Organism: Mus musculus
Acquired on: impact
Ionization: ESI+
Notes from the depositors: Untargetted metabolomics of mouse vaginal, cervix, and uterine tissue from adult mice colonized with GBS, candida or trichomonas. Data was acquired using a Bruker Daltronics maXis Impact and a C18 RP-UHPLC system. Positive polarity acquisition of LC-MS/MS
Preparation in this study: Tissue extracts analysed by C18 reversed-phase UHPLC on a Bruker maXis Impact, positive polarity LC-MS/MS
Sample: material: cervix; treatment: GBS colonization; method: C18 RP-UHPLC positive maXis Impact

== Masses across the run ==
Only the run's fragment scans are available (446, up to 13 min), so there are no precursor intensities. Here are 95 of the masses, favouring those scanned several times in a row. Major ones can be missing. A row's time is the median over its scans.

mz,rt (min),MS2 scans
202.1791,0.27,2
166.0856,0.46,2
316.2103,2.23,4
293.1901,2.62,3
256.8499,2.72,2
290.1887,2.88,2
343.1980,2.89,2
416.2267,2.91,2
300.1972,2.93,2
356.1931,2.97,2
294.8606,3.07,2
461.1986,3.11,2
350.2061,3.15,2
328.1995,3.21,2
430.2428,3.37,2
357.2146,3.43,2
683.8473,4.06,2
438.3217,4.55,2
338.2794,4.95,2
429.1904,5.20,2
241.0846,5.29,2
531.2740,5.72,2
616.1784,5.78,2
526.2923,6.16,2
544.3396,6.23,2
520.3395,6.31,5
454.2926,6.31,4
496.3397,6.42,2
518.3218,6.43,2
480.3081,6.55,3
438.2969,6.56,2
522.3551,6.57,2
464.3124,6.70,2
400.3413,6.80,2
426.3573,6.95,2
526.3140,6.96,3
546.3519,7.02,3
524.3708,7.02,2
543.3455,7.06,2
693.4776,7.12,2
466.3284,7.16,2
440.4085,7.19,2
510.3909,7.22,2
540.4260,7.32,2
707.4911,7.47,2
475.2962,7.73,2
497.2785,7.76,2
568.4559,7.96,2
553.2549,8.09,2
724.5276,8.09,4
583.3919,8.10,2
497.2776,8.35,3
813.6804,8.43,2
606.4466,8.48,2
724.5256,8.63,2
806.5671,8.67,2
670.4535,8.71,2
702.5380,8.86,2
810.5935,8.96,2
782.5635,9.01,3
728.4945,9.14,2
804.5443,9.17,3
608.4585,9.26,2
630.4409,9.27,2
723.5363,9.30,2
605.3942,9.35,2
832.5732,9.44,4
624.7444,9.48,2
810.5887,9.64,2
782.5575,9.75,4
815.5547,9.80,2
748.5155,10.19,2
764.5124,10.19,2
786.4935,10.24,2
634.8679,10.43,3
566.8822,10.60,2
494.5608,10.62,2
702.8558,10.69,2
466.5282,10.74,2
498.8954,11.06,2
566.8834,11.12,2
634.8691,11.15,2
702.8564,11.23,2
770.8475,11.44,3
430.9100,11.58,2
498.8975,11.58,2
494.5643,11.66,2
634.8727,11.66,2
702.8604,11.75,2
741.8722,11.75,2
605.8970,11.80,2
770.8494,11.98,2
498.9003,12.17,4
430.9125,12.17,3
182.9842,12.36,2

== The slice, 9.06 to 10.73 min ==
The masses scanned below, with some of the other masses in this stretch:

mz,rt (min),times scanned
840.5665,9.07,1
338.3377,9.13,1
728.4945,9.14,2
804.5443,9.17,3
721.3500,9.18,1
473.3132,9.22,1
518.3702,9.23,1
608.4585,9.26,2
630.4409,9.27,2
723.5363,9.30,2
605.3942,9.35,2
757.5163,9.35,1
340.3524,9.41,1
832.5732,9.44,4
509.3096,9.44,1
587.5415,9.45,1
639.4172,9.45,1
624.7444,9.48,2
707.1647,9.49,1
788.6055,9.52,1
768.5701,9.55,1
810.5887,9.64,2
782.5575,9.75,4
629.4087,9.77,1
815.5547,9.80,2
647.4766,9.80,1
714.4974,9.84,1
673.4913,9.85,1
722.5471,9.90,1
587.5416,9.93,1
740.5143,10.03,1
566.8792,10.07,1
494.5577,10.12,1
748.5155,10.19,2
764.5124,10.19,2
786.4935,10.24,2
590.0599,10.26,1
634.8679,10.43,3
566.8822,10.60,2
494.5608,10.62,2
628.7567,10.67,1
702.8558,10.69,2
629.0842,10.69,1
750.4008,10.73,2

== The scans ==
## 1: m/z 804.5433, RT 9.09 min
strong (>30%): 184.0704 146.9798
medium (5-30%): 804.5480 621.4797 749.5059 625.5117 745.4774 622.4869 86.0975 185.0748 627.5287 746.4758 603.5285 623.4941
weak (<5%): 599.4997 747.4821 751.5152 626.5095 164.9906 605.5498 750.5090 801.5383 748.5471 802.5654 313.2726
Fragment formulas: 749.5059 C41H75NaO8P+, 746.4758 C40H70NNaO8P+, 745.4774 C41H71NaO8P+, 86.0975 C5H12N+. Ion formula C44H80NNaO8P+; adduct and structure open.

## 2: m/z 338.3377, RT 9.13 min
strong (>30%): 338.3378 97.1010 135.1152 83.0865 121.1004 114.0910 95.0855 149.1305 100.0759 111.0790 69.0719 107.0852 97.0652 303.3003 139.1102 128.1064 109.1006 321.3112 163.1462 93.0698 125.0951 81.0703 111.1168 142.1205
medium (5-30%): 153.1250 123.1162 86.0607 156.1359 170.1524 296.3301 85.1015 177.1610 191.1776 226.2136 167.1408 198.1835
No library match. Formula: undetermined. Losses from the precursor: NH3 to 321.3112, H2O + NH3 to 303.3003. By mass alone: 109.1006 C8H13+, 107.0852 C8H11+, 97.1010 C7H13+, 95.0855 C7H11+, 83.0865 C6H11+.

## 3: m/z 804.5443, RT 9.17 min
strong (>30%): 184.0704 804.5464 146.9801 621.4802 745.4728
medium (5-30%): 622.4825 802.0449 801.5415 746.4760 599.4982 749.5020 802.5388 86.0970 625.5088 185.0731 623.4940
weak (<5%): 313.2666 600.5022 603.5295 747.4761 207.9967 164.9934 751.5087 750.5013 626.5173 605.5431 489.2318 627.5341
Fragment formulas: 745.4728 C41H71NaO8P+, 86.0970 C5H12N+. Ion formula C44H80NNaO8P+; adduct and structure open. Likely class: Glycerophospholipids.

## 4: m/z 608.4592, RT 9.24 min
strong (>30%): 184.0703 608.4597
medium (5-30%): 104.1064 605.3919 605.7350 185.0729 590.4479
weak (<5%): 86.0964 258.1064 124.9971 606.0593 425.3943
Lipid LPC 24:0 (C32H66NO7P, [M+H]+), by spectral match.

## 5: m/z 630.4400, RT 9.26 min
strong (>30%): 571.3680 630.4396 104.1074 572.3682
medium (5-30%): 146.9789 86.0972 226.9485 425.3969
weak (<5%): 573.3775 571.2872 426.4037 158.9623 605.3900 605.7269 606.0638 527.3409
Appears at about the same time as scan 4, and together they fit one molecule, C32H66NO7P, as [M+H]+ there and [M+Na]+ here. Going by this scan only: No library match. Ranked ion formulas (unconfirmed): C30H64NO12+ 0.09. Losses from the precursor: C3H9N to 571.3680. By mass alone: 104.1074 C5H14NO+, 86.0972 C5H12N+.

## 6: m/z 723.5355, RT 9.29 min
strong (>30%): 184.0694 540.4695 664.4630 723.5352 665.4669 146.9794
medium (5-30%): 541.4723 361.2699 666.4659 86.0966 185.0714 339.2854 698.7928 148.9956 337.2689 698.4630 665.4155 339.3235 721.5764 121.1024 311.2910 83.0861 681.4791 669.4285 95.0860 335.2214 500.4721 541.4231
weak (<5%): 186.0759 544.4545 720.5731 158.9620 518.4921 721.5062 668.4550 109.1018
Ion formula C39H77N2NaO6P+; adduct and structure open. This scan alone may not settle the call.

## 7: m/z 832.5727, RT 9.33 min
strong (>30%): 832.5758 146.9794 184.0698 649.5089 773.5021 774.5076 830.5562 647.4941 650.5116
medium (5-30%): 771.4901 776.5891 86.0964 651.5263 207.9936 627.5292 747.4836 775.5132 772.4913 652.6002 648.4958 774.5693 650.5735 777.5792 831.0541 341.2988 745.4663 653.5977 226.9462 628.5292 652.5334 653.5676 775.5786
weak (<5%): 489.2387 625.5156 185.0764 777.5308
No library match. Formula: undetermined. Losses from the precursor: C3H9N to 773.5021. By mass alone: 86.0964 C5H12N+.

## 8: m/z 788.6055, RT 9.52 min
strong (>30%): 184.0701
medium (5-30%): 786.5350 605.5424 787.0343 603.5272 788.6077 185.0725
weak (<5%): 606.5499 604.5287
Ion formula probably C44H85NO8P+. The selected precursor is its M+2 isotope peak.

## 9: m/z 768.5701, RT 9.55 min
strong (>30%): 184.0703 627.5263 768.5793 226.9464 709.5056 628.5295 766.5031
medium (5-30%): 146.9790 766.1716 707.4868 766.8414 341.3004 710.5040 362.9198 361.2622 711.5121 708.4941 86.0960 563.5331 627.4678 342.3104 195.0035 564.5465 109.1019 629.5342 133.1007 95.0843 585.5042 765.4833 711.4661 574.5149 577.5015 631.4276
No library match. Formula: undetermined. By mass alone: 133.1007 C10H13+, 109.1019 C8H13+, 86.0960 C5H12N+.

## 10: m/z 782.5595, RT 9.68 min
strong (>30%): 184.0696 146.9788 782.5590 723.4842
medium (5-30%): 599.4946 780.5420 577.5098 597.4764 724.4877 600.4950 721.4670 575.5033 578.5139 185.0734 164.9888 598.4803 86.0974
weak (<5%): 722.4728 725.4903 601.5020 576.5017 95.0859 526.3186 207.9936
Ion formula probably C42H82NNaO8P+. This scan alone may not settle the call.

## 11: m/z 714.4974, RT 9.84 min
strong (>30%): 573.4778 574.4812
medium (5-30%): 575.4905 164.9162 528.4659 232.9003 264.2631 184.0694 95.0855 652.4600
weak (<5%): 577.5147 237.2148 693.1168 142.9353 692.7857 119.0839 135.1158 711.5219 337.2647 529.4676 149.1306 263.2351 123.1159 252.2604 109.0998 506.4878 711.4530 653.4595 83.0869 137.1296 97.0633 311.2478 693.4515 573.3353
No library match. Formula: undetermined. Losses from the precursor: C2H8NO4P to 573.4778. By mass alone: 95.0855 C7H11+.

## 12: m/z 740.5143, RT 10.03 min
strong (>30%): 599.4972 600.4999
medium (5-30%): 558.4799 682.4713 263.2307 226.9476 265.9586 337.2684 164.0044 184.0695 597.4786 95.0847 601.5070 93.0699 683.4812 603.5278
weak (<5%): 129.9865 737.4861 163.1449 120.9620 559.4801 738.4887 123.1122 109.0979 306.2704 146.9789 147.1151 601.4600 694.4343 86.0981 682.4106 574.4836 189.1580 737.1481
Fragment formulas: 95.0847 C7H11+, 93.0699 C7H9+. Ion formula probably C41H75NO8P+.

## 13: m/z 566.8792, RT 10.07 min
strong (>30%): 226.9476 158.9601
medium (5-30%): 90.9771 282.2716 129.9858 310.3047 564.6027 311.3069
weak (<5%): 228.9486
Likely inorganic or metal-containing ion.

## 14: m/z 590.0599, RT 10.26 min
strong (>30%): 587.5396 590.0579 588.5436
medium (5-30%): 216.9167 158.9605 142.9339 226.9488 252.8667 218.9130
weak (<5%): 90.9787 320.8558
Likely inorganic or metal-containing ion.

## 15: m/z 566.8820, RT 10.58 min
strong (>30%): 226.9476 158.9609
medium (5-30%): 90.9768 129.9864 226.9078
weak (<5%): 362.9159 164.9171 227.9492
Likely inorganic or metal-containing ion.

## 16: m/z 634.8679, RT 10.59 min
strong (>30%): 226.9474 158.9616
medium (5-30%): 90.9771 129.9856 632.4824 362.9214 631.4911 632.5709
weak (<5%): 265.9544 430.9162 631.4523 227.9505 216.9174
Likely inorganic or metal-containing ion.

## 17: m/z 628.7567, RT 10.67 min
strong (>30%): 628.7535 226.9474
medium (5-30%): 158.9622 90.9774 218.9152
Likely inorganic or metal-containing ion.

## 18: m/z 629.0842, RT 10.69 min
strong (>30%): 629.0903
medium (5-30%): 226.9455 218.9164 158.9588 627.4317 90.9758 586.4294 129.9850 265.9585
Likely inorganic or metal-containing ion.

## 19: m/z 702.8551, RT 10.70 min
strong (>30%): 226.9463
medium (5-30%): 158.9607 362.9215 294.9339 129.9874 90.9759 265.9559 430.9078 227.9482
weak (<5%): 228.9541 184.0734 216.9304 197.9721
Reads as salt cluster ion (C7H14O21P2Na9+).

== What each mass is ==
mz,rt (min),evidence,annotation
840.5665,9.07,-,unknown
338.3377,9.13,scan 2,unknown
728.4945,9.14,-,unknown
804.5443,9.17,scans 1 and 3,C44H80NNaO8P+
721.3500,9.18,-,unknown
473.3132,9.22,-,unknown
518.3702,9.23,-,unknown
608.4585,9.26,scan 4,"putatively LPC 24:0, C32H66NO7P [M+H]+"
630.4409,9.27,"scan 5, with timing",probably [M+Na]+ of the molecule that gives 608.4585 (putatively LPC 24:0)
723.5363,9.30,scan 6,probably C39H77N2NaO6P+
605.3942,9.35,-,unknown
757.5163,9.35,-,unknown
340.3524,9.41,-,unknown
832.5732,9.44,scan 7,unknown
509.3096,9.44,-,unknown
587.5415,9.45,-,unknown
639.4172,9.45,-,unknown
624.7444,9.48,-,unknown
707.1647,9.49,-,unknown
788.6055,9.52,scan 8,perhaps an isotope peak of C44H85NO8P+
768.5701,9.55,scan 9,unknown
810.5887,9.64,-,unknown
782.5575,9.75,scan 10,tentatively C42H82NNaO8P+
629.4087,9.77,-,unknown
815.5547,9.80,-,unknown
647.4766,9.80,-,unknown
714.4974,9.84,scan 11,unknown
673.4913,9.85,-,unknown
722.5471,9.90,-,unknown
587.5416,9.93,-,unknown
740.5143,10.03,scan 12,tentatively C41H75NO8P+
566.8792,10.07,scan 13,probably an inorganic or metal-containing ion
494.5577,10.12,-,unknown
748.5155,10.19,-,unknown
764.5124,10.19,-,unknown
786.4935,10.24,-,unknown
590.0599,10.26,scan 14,probably an inorganic or metal-containing ion
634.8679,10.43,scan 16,probably an inorganic or metal-containing ion
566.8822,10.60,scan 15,probably an inorganic or metal-containing ion
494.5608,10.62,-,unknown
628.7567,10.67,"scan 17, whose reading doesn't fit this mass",unknown
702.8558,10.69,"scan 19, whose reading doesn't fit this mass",unknown
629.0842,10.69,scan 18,probably an inorganic or metal-containing ion
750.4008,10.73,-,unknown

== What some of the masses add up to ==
- At 9.26 min, 2 masses probably come from one molecule, putatively LPC 24:0 (C32H66NO7P): 608.4585 [M+H]+ and 630.4409 [M+Na]+.